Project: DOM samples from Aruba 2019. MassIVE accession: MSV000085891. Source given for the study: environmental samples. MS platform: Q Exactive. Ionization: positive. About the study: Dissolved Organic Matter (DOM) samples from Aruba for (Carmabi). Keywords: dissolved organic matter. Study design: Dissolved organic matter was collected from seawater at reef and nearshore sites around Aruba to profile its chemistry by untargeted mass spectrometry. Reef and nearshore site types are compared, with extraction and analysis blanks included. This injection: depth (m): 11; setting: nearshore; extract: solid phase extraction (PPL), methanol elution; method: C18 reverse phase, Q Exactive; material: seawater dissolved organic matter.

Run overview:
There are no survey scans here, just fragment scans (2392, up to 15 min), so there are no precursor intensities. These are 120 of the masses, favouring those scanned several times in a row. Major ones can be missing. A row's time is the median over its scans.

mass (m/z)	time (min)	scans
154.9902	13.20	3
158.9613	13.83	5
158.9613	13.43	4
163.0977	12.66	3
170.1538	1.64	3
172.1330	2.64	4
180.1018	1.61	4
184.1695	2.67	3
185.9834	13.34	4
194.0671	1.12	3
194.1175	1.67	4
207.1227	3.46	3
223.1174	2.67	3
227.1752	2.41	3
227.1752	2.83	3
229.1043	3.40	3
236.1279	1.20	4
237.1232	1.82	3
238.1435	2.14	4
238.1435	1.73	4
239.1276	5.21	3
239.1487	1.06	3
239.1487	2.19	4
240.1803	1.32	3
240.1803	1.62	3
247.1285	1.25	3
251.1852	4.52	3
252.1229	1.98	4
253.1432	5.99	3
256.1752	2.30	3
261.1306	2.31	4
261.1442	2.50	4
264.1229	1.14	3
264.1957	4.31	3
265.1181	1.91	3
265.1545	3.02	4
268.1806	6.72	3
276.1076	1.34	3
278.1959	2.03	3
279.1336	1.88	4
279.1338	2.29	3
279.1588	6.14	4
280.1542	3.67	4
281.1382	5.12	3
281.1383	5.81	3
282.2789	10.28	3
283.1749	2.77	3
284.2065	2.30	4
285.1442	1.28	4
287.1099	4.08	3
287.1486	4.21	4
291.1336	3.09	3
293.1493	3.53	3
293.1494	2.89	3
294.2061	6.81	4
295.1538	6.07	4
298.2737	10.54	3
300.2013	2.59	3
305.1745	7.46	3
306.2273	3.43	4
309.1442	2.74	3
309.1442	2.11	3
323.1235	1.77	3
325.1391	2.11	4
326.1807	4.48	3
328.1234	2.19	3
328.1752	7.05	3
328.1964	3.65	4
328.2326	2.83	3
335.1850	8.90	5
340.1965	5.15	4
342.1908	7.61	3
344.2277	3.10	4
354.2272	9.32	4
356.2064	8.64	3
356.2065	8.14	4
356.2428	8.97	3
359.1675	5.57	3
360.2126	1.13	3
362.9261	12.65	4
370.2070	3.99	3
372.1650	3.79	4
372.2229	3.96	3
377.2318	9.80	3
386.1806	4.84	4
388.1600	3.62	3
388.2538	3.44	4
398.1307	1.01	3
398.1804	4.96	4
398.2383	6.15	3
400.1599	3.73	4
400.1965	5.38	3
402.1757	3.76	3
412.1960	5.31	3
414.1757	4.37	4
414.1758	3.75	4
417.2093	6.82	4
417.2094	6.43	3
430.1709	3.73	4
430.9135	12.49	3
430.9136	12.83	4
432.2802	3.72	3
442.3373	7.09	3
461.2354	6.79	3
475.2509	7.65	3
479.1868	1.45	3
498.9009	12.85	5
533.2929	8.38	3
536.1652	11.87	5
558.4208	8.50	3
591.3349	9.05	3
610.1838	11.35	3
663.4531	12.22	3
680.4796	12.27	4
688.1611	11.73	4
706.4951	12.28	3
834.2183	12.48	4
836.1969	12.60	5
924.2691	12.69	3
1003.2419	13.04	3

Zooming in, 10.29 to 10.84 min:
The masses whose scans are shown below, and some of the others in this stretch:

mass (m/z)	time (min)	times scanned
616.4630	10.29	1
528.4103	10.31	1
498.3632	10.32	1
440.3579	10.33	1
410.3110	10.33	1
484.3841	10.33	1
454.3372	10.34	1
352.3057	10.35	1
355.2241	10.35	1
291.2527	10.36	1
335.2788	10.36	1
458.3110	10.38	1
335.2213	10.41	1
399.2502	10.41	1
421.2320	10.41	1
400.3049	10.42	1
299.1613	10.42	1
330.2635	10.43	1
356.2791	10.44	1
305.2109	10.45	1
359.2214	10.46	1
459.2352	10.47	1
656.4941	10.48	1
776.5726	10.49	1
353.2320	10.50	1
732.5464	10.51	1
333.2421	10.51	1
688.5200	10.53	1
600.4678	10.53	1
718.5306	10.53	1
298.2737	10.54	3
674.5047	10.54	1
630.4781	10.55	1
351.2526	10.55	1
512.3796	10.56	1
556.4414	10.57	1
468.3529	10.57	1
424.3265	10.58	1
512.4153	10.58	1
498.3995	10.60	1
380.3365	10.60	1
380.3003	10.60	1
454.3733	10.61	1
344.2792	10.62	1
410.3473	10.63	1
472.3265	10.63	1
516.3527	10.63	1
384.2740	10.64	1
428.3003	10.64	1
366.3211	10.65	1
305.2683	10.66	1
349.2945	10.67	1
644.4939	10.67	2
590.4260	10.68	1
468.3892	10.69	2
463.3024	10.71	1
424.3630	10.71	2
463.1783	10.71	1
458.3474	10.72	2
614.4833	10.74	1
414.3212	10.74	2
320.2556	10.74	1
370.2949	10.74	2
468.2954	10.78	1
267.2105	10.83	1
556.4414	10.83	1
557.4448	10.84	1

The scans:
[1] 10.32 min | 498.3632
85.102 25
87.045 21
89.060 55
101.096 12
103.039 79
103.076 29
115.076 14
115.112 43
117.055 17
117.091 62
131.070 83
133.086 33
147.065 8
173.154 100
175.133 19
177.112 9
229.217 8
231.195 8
Tentatively CCCCCCCCCCOCCOCCOCCOCCOCCOCCOCC(=O)O or a related isomer (C24H48O9, [M+NH4]+).
Peak assignments:
- 85.102: C6H13+
- 87.045: C4H7O2+
- 89.060: C4H9O2+
- 101.096: C6H13O+
- 103.039: C4H7O3+
- 103.076: C5H11O2+
- 115.076: C6H11O2+
- 115.112: C7H15O+
- 117.055: C5H9O3+
- 117.091: C6H13O2+
- 131.070: C6H11O3+
- 133.086: C6H13O3+
- 147.065: C6H11O4+
- 173.154: C10H21O2+
- 175.133: C9H19O3+
- 177.112: C8H17O4+
- 229.217: C14H29O2+
- 231.195: C13H27O3+

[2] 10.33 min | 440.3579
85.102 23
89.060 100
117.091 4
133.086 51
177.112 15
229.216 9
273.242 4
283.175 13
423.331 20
C22H50NO7+; most likely C22H46O7 as [M+NH4]+. No structure assigned.
Structure candidates for C22H46O7 [M+NH4]+, most likely first:
- CCCCCCCCCCOCCOCCOCCOCCOCCOCCO (0.45)
- CC(C)CCCCCCCOCCOCCOCCOCCOCCOCCO (0.06)
- not listed (0.49)
Peak assignments:
- 85.102: C6H13+
- 89.060: C4H9O2+
- 133.086: C6H13O3+
- 177.112: C8H17O4+
- 229.216: C14H29O2+
- 283.175: C12H27O7+
- 423.331: C22H47O7+ loss of NH3

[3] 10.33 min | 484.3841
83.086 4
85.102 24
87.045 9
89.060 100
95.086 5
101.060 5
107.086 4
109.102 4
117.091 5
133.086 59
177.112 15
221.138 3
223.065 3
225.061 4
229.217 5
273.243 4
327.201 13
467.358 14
C24H54NO8+; most likely C24H50O8 as [M+NH4]+. No structure assigned.
Structure candidates for C24H50O8 [M+NH4]+, most likely first:
- CCCCCCCCCCOCCOCCOCCOCCOCCOCCOCCO (0.50)
- not listed (0.50)
Peak assignments:
- 83.086: C6H11+
- 85.102: C6H13+
- 87.045: C4H7O2+
- 89.060: C4H9O2+
- 95.086: C7H11+
- 101.060: C5H9O2+
- 117.091: C6H13O2+
- 133.086: C6H13O3+
- 177.112: C8H17O4+
- 229.217: C14H29O2+
- 327.201: C14H31O8+
- 467.358: C24H51O8+ loss of NH3

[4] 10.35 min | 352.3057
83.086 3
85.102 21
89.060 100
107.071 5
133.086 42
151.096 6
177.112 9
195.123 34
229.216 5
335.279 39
C18H42NO5+; most likely C18H38O5 as [M+NH4]+. No structure assigned.
Structure candidates for C18H38O5 [M+NH4]+, most likely first:
- 2-[2-[2-(2-decoxyethoxy)ethoxy]ethoxy]ethanol, CCCCCCCCCCOCCOCCOCCOCCO (0.37)
- 2-[2-[2-[2-(8-methylnonoxy)ethoxy]ethoxy]ethoxy]ethanol, CC(C)CCCCCCCOCCOCCOCCOCCO (0.05)
- not listed (0.58)
Peak assignments:
- 85.102: C6H13+
- 107.071: C4H11O3+
- 151.096: C6H15O4+
- 195.123: C8H19O5+
- 335.279: C18H39O5+ loss of NH3

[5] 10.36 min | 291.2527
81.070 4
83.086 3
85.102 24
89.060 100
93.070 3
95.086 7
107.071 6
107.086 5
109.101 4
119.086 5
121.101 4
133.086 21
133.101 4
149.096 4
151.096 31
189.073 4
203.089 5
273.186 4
C16H35O4+; most likely C16H34O4 as [M+H]+. No structure assigned. Likely class: Organooxygen compounds.
Peak assignments:
- 85.102: C6H13+
- 95.086: C7H11+
- 107.071: C4H11O3+
- 107.086: C8H11+
- 109.101: C8H13+
- 119.086: C9H11+
- 151.096: C6H15O4+

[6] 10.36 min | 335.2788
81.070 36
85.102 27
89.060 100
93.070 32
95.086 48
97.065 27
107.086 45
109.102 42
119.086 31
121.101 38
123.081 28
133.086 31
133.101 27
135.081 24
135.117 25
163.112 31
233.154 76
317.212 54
Appears at about the same time as scan 4, and together they fit one molecule, C18H38O5, as [M+NH4]+ there and [M+H]+ here. The ion is then C18H39O5+.
Structure candidates for C18H38O5 [M+H]+, most likely first:
- 2-[2-[2-(2-decoxyethoxy)ethoxy]ethoxy]ethanol, CCCCCCCCCCOCCOCCOCCOCCO (0.14)
- not listed (0.86)
Peak assignments:
- 81.070: C6H9+
- 85.102: C6H13+
- 93.070: C7H9+
- 95.086: C7H11+
- 97.065: C6H9O+
- 107.086: C8H11+
- 109.102: C8H13+
- 119.086: C9H11+
- 121.101: C9H13+
- 123.081: C8H11O+
- 133.101: C10H13+
- 135.081: C9H11O+
- 135.117: C10H15+
- 163.112: C11H15O+

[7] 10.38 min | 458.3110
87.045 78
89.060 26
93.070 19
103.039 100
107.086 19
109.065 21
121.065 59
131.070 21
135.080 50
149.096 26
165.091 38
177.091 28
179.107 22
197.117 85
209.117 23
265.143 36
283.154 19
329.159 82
C24H44NO7+; most likely C24H40O7 as [M+NH4]+. No structure assigned.
Structure candidates for C24H40O7 [M+NH4]+, most likely first:
- CC(C)(C)CC(C)(C)c1ccc(OCCOCCOCCOCCOCC(=O)O)cc1 (in silico) (0.12)
- CCCCCC(C)(C)c1ccc(OCCOCCOCCOCCOCC(=O)O)cc1 (0.10)
- not listed (0.78)
Peak assignments:
- 87.045: C4H7O2+
- 93.070: C7H9+
- 103.039: C4H7O3+
- 107.086: C8H11+
- 109.065: C7H9O+
- 121.065: C8H9O+
- 131.070: C6H11O3+
- 135.080: C9H11O+
- 149.096: C10H13O+
- 165.091: C10H13O2+
- 177.091: C11H13O2+
- 179.107: C11H15O2+
- 197.117: C11H17O3+
- 209.117: C12H17O3+
- 283.154: C15H23O5+
- 329.159: C16H25O7+

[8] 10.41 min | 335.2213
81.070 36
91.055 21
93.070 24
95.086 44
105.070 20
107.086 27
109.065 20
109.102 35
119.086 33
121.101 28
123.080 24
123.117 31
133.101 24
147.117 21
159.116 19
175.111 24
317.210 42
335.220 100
Fragments with one fitting formula: 147.117 C11H15+, 133.101 C10H13+, 123.117 C9H15+, 123.080 C8H11O+, 121.101 C9H13+, 119.086 C9H11+, 109.102 C8H13+, 109.065 C7H9O+, 107.086 C8H11+, 105.070 C8H9+, 95.086 C7H11+, 93.070 C7H9+, 91.055 C7H7+, 81.070 C6H9+. Possible markers: 91.055 (benzyl or tropylium).

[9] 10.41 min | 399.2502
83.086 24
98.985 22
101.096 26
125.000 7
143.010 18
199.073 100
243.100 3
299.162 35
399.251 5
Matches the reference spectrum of Tri(butoxyethyl)phosphate. Formula C18H39O7P, ion [M+H]+, structure CCCCOCCOP(=O)(OCCOCCCC)OCCOCCCC.
Peak assignments:
- 83.086: C6H11+
- 98.985: H4O4P+
- 101.096: C6H13O+ from *CCOCCCC
- 125.000: C2H6O4P+
- 143.010: C2H8O5P+
- 199.073: C6H16O5P+
- 243.100: C8H20O6P+
- 299.162: C12H28O6P+ from *OP(=O)(OCCOCCCC)OCCOCCCC
- 399.251: precursor

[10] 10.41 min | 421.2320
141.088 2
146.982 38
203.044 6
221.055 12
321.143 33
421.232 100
Elutes with scan 9, and together they fit one molecule, C18H39O7P, as [M+H]+ there and [M+Na]+ here. So this ion is probably C18H39NaO7P+.
Structure candidates for C18H39O7P [M+Na]+, most likely first:
- Tri(butoxyethyl)phosphate, CCCCOCCOP(=O)(OCCOCCCC)OCCOCCCC (0.17)
- not listed (0.83)
Peak assignments:
- 141.088: C6H14NaO2+
- 146.982: C2H5NaO4P+
- 203.044: C6H13NaO4P+
- 221.055: C6H15NaO5P+
- 321.143: C12H27NaO6P+
- 421.232: precursor

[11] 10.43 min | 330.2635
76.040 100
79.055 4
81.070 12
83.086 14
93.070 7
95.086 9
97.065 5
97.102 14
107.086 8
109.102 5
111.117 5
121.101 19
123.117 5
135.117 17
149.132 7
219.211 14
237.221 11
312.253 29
C18H35NO4, seen as [M+H]+. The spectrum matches 3-hydroxyhexadecanoyl glycine, C(CCCCCC)CCCCCCC(O)CC(=O)NCC(=O)O (MSI level 2). The spectrum does not place double bonds or branches.
Peak assignments:
- 76.040: C2H6NO2+
- 79.055: C6H7+
- 81.070: C6H9+
- 83.086: C6H11+
- 93.070: C7H9+
- 95.086: C7H11+
- 97.065: C6H9O+
- 97.102: C7H13+
- 107.086: C8H11+
- 109.102: C8H13+
- 111.117: C8H15+
- 121.101: C9H13+
- 123.117: C9H15+
- 135.117: C10H15+
- 149.132: C11H17+
- 219.211: C16H27+
- 237.221: C16H29O+ loss of C2H7NO3
- 312.253: C18H34NO3+ loss of H2O

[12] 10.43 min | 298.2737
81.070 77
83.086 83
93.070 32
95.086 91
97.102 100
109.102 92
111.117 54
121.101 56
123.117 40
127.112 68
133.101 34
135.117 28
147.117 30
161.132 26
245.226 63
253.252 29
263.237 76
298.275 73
Composition C18H36NO2+; not identified further. Likely class: Fatty Acyls.
Peak assignments:
- 81.070: C6H9+
- 83.086: C6H11+
- 93.070: C7H9+
- 95.086: C7H11+
- 97.102: C7H13+
- 109.102: C8H13+
- 111.117: C8H15+
- 121.101: C9H13+
- 123.117: C9H15+
- 127.112: C8H15O+
- 133.101: C10H13+
- 135.117: C10H15+
- 147.117: C11H15+
- 161.132: C12H17+
- 245.226: C18H29+ loss of 2 H2O + NH3
- 253.252: C17H33O+ loss of CH3NO
- 263.237: C18H31O+ loss of H2O + NH3
- 298.275: precursor

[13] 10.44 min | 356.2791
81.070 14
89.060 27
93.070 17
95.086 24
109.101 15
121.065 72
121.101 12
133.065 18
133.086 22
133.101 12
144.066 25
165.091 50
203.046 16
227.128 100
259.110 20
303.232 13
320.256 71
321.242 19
Composition C20H38NO4+; not identified further.
Peak assignments:
- 81.070: C6H9+
- 93.070: C7H9+
- 95.086: C7H11+
- 109.101: C8H13+
- 121.065: C8H9O+
- 121.101: C9H13+
- 133.065: C9H9O+
- 133.101: C10H13+
- 165.091: C10H13O2+
- 227.128: C12H19O4+
- 303.232: C20H31O2+ loss of 2 H2O + NH3

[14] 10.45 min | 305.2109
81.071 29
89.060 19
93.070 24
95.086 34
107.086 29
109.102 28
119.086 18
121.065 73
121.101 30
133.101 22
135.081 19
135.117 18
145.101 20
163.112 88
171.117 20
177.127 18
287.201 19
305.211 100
Composition C19H29O3+; not identified further.
Peak assignments:
- 81.071: C6H9+
- 93.070: C7H9+
- 95.086: C7H11+
- 107.086: C8H11+
- 109.102: C8H13+
- 119.086: C9H11+
- 121.065: C8H9O+
- 121.101: C9H13+
- 133.101: C10H13+
- 135.081: C9H11O+
- 135.117: C10H15+
- 145.101: C11H13+
- 163.112: C11H15O+
- 171.117: C13H15+
- 177.127: C12H17O+
- 287.201: C19H27O2+ loss of H2O
- 305.211: precursor

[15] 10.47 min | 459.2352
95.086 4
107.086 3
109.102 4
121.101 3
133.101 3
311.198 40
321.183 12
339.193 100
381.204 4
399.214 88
C24H36NaO7+; most likely C24H36O7 as [M+Na]+. No structure assigned.
Peak assignments:
- 95.086: C7H11+
- 311.198: C19H28NaO2+
- 321.183: C20H26NaO2+
- 339.193: C20H28NaO3+
- 399.214: C22H32NaO5+ loss of C2H4O2

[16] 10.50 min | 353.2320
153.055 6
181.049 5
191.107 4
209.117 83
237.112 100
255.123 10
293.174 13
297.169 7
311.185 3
Tentative composition C20H33O5+.
Peak assignments:
- 153.055: C8H9O3+
- 181.049: C9H9O4+
- 191.107: C12H15O2+
- 209.117: C12H17O3+
- 237.112: C13H17O4+
- 255.123: C13H19O5+ loss of C7H14
- 293.174: C17H25O4+ loss of C3H8O
- 297.169: C16H25O5+ loss of C4H8

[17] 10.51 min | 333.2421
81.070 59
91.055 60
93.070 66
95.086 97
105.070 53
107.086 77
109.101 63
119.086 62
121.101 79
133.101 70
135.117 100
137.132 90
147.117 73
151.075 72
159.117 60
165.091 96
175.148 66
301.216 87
Composition C21H33O3+; not identified further.
Peak assignments:
- 81.070: C6H9+
- 91.055: C7H7+
- 93.070: C7H9+
- 95.086: C7H11+
- 105.070: C8H9+
- 107.086: C8H11+
- 109.101: C8H13+
- 119.086: C9H11+
- 121.101: C9H13+
- 133.101: C10H13+
- 135.117: C10H15+
- 137.132: C10H17+
- 147.117: C11H15+
- 151.075: C9H11O2+
- 159.117: C12H15+
- 165.091: C10H13O2+
- 175.148: C13H19+
- 301.216: C20H29O2+ loss of CH4O

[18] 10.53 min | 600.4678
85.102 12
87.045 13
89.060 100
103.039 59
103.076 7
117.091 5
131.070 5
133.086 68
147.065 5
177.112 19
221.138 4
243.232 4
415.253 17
Likely Polidocanol, CCCCCCCCCCCCOCCOCCOCCOCCOCCOCCOCCOCCOCCO or a close isomer (C30H62O10, [M+NH4]+).
Peak assignments:
- 85.102: C6H13+
- 87.045: C4H7O2+
- 89.060: C4H9O2+
- 103.039: C4H7O3+
- 103.076: C5H11O2+
- 117.091: C6H13O2+
- 131.070: C6H11O3+
- 133.086: C6H13O3+
- 147.065: C6H11O4+
- 177.112: C8H17O4+
- 415.253: C18H39O10+

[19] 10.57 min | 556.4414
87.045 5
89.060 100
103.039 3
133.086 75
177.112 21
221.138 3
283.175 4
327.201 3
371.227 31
Likely Octaethylene glycol monododecyl ether, CCCCCCCCCCCCOCCOCCOCCOCCOCCOCCOCCOCCO or a close isomer (C28H58O9, [M+NH4]+).
Peak assignments:
- 87.045: C4H7O2+
- 89.060: C4H9O2+
- 133.086: C6H13O3+
- 177.112: C8H17O4+
- 371.227: C16H35O9+

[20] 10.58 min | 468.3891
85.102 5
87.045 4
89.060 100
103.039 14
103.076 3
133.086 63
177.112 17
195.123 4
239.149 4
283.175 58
C24H54NO7+; most likely C24H50O7 as [M+NH4]+. No structure assigned.
Structure candidates for C24H50O7 [M+NH4]+, most likely first:
- Hexaethylene glycol monododecyl ether, CCCCCCCCCCCCOCCOCCOCCOCCOCCOCCO (0.33)
- CCCCCCCCCCC(C)OCCOCCOCCOCCOCCOCCO (in silico) (0.05)
- not listed (0.62)
Peak assignments:
- 85.102: C6H13+
- 87.045: C4H7O2+
- 103.039: C4H7O3+
- 195.123: C8H19O5+
- 283.175: C12H27O7+

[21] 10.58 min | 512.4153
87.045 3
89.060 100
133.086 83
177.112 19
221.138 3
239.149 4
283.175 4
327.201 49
C26H58NO8+; most likely C26H54O8 as [M+NH4]+. No structure assigned.
Peak assignments:
- 89.060: C4H9O2+
- 133.086: C6H13O3+
- 177.112: C8H17O4+
- 239.149: C10H23O6+
- 283.175: C12H27O7+
- 327.201: C14H31O8+

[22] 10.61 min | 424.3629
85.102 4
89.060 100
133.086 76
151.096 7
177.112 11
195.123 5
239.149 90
Likely Laureth-5, CCCCCCCCCCCCOCCOCCOCCOCCOCCO or a close isomer (C22H46O6, [M+NH4]+).
Structure candidates for C22H46O6 [M+NH4]+, most likely first:
- Laureth-5, CCCCCCCCCCCCOCCOCCOCCOCCOCCO (0.49)
- CCCCCCCCCCC(C)OCCOCCOCCOCCOCCO (0.17)
- CCCCCCCCCC(CC)OCCOCCOCCOCCOCCO (0.09)
- CCCCCCCC(CCCC)OCCOCCOCCOCCOCCO (0.04)
- not listed (0.21)
Peak assignments:
- 151.096: C6H15O4+
- 195.123: C8H19O5+
- 239.149: C10H23O6+

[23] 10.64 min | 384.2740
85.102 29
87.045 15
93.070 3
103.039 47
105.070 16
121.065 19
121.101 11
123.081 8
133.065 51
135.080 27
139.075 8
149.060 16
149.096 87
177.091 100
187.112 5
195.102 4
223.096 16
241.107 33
C21H38NO5+; most likely C21H34O5 as [M+NH4]+. No structure assigned.
Peak assignments:
- 85.102: C6H13+
- 87.045: C4H7O2+
- 103.039: C4H7O3+
- 105.070: C8H9+
- 121.065: C8H9O+
- 121.101: C9H13+
- 123.081: C8H11O+
- 133.065: C9H9O+
- 135.080: C9H11O+
- 139.075: C8H11O2+
- 149.060: C9H9O2+
- 149.096: C10H13O+
- 177.091: C11H13O2+
- 187.112: C13H15O+
- 195.102: C11H15O3+
- 241.107: C12H17O5+

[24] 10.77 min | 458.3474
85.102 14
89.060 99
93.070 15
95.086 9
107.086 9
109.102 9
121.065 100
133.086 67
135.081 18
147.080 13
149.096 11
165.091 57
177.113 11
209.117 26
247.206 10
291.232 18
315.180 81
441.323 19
C25H48NO6+; most likely C25H44O6 as [M+NH4]+. No structure assigned.
Structure candidates for C25H44O6 [M+NH4]+, most likely first:
- CCCCCCC(C)(C)c1ccc(OCCOCCOCCOCCOCCO)cc1 (0.28)
- CCCCCCCCCc1ccc(OCCOCCOCCOCCOCCO)cc1 (0.14)
- not listed (0.58)
Peak assignments:
- 85.102: C6H13+
- 93.070: C7H9+
- 95.086: C7H11+
- 107.086: C8H11+
- 109.102: C8H13+
- 121.065: C8H9O+
- 135.081: C9H11O+
- 147.080: C10H11O+
- 149.096: C10H13O+
- 165.091: C10H13O2+
- 209.117: C12H17O3+
- 247.206: C17H27O+
- 315.180: C16H27O6+
- 441.323: C25H45O6+ loss of NH3

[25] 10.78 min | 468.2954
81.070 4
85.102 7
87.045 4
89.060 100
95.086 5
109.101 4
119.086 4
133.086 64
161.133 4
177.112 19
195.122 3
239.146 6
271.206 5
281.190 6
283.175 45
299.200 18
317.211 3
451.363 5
Ranked ion formulas (unconfirmed): C25H42NO7+, score 0.72. If C25H42NO7+: fragment formulas: 283.175 C12H27O7+, 271.206 C19H27O+, 119.086 C9H11+, 95.086 C7H11+, 85.102 C6H13+, 81.070 C6H9+.

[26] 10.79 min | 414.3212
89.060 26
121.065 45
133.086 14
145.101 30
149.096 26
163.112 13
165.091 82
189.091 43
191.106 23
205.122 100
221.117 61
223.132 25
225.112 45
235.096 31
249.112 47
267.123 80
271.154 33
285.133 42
Tentatively nonoxynol 4, CCCCCCCCCc1ccc(OCCOCCOCCOCCO)cc1 or a related isomer (C23H40O5, [M+NH4]+).
Structure candidates for C23H40O5 [M+NH4]+, most likely first:
- nonoxynol 4, CCCCCCCCCc1ccc(OCCOCCOCCOCCO)cc1 (0.15)
- not listed (0.85)
Peak assignments:
- 121.065: C8H9O+
- 145.101: C11H13+
- 149.096: C10H13O+
- 163.112: C11H15O+
- 165.091: C10H13O2+
- 189.091: C12H13O2+
- 191.106: C12H15O2+
- 205.122: C13H17O2+
- 221.117: C13H17O3+
- 223.132: C13H19O3+
- 225.112: C12H17O4+
- 271.154: C14H23O5+

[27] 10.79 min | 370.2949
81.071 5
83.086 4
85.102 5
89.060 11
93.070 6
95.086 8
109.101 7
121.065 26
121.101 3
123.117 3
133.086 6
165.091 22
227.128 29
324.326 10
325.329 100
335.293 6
C21H40NO4+; most likely C21H36O4 as [M+NH4]+. No structure assigned.

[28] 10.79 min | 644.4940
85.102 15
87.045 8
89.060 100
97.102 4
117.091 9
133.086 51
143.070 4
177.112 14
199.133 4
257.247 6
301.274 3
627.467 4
Tentatively CCCCCCCCCCCCOCCOCCOCCOCCOCCOCCOCCOCCOCCOCCO or a related isomer (C32H66O11, [M+NH4]+).
Peak assignments:
- 85.102: C6H13+
- 87.045: C4H7O2+
- 89.060: C4H9O2+
- 97.102: C7H13+
- 117.091: C6H13O2+
- 133.086: C6H13O3+
- 143.070: C7H11O3+
- 177.112: C8H17O4+
- 257.247: C16H33O2+

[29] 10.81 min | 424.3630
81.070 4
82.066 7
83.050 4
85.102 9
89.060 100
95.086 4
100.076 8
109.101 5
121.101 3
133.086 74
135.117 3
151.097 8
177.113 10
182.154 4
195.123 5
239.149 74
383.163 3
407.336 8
Tentatively Laureth-5, CCCCCCCCCCCCOCCOCCOCCOCCOCCO or a related isomer (C22H46O6, [M+NH4]+).
Peak assignments:
- 83.050: C5H7O+
- 85.102: C6H13+
- 109.101: C8H13+
- 151.097: C6H15O4+
- 195.123: C8H19O5+
- 239.149: C10H23O6+
- 407.336: C22H47O6+ loss of NH3

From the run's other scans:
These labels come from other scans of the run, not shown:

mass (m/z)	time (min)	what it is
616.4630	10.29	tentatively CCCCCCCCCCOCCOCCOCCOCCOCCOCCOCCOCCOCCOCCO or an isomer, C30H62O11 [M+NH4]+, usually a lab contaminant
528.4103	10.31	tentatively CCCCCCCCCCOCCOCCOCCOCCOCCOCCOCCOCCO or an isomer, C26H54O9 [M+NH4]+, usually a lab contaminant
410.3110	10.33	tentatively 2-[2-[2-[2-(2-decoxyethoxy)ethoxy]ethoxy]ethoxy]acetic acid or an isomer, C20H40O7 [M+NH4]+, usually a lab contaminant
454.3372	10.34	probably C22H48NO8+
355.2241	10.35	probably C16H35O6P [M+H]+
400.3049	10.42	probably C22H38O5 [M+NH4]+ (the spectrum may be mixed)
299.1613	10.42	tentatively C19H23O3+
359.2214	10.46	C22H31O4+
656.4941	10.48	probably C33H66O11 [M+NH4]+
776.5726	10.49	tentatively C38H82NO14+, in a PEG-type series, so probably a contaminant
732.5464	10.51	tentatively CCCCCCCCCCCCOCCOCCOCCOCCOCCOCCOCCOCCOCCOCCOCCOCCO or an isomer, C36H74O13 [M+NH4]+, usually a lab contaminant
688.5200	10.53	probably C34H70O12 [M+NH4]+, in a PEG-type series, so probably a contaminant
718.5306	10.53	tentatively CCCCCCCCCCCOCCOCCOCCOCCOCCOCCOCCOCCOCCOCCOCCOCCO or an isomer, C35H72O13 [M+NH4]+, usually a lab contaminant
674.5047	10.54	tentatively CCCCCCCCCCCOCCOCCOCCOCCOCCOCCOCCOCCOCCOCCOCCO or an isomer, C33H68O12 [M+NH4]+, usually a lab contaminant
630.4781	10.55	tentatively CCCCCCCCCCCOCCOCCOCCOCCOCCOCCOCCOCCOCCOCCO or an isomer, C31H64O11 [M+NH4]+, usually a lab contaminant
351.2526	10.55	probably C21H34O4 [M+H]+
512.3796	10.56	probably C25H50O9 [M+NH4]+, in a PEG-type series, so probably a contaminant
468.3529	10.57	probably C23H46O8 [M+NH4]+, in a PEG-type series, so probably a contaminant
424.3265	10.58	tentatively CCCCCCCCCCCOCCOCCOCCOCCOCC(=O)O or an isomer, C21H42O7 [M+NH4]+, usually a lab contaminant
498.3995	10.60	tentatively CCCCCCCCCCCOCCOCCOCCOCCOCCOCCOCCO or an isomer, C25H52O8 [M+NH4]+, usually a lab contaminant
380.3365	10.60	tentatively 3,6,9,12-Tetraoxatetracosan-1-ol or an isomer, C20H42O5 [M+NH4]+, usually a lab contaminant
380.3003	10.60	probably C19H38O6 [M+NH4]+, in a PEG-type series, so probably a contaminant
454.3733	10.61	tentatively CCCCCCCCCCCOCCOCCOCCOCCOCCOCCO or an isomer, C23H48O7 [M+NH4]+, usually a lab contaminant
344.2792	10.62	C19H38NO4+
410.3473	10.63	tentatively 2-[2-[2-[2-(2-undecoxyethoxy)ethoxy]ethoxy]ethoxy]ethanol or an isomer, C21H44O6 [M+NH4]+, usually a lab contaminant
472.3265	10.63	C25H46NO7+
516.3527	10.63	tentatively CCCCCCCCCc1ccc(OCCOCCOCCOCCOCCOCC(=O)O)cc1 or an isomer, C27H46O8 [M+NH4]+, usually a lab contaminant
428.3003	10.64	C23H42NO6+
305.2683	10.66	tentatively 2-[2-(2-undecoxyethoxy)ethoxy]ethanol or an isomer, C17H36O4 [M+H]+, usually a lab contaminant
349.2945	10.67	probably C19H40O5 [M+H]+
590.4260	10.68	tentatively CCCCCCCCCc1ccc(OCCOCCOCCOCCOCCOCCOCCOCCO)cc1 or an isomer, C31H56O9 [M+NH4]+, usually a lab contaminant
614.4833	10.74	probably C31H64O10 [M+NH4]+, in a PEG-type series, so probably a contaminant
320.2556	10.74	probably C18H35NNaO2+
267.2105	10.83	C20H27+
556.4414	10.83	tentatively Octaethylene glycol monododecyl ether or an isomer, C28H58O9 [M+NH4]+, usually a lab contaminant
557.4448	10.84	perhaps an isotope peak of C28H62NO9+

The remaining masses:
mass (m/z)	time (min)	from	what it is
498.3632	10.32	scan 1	tentatively CCCCCCCCCCOCCOCCOCCOCCOCCOCCOCC(=O)O or an isomer, C24H48O9 [M+NH4]+, usually a lab contaminant
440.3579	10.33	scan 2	probably C22H46O7 [M+NH4]+, in a PEG-type series, so probably a contaminant
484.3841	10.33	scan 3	probably C24H50O8 [M+NH4]+, in a PEG-type series, so probably a contaminant
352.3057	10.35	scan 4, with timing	probably [M+NH4]+ of the molecule that gives 335.2788 (C18H38O5)
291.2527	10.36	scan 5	probably C16H34O4 [M+H]+
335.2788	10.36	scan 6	probably C18H38O5 [M+H]+
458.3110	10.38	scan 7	probably C24H40O7 [M+NH4]+
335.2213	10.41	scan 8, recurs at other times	unknown (perhaps background, or a peak's tail)
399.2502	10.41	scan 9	putatively Tri(butoxyethyl)phosphate, C18H39O7P [M+H]+, usually a lab contaminant
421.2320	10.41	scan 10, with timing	probably [M+Na]+ of the molecule that gives 399.2502 (putatively Tri(butoxyethyl)phosphate), usually a lab contaminant
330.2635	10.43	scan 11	putatively 3-hydroxyhexadecanoyl glycine or an isomer, C18H35NO4 [M+H]+
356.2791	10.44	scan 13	C20H38NO4+
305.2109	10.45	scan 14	C19H29O3+
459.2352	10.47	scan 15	probably C24H36O7 [M+Na]+
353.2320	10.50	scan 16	tentatively C20H33O5+
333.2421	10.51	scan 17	C21H33O3+
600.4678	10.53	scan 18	likely Polidocanol or an isomer, C30H62O10 [M+NH4]+, usually a lab contaminant
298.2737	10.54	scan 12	C18H36NO2+
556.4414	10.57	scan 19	likely Octaethylene glycol monododecyl ether or an isomer, C28H58O9 [M+NH4]+, usually a lab contaminant
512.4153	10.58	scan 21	probably C26H54O8 [M+NH4]+, in a PEG-type series, so probably a contaminant
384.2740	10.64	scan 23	probably C21H34O5 [M+NH4]+
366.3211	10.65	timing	probably [M+NH4]+ of the molecule that gives 349.2945 (C19H40O5)
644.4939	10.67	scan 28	tentatively CCCCCCCCCCCCOCCOCCOCCOCCOCCOCCOCCOCCOCCOCCO or an isomer, C32H66O11 [M+NH4]+, usually a lab contaminant
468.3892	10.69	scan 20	probably C24H50O7 [M+NH4]+, in a PEG-type series, so probably a contaminant
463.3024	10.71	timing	probably [M+Na]+ of the molecule that gives 458.3474 (C25H44O6), in a PEG-type series, so probably a contaminant
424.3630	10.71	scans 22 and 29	likely Laureth-5 or an isomer, C22H46O6 [M+NH4]+, usually a lab contaminant
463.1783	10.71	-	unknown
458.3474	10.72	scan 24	probably C25H44O6 [M+NH4]+, in a PEG-type series, so probably a contaminant
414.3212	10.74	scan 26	tentatively nonoxynol 4 or an isomer, C23H40O5 [M+NH4]+, usually a lab contaminant
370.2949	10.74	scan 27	probably C21H36O4 [M+NH4]+, in a PEG-type series, so probably a contaminant
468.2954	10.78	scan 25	unknown

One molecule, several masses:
- At 10.36 min, 2 masses probably come from one molecule, C18H38O5: 335.2788 [M+H]+ and 352.3057 [M+NH4]+.
- At 10.41 min, 2 masses probably come from one molecule, putatively Tri(butoxyethyl)phosphate (C18H39O7P), usually a lab contaminant: 399.2502 [M+H]+ and 421.2320 [M+Na]+.
- At 10.67 min, 2 masses probably come from one molecule, C19H40O5: 349.2945 [M+H]+ and 366.3211 [M+NH4]+.
- At 10.72 min, 2 masses probably come from one molecule, C25H44O6, in a PEG-type series, so probably a contaminant: 458.3474 [M+NH4]+ and 463.3024 [M+Na]+.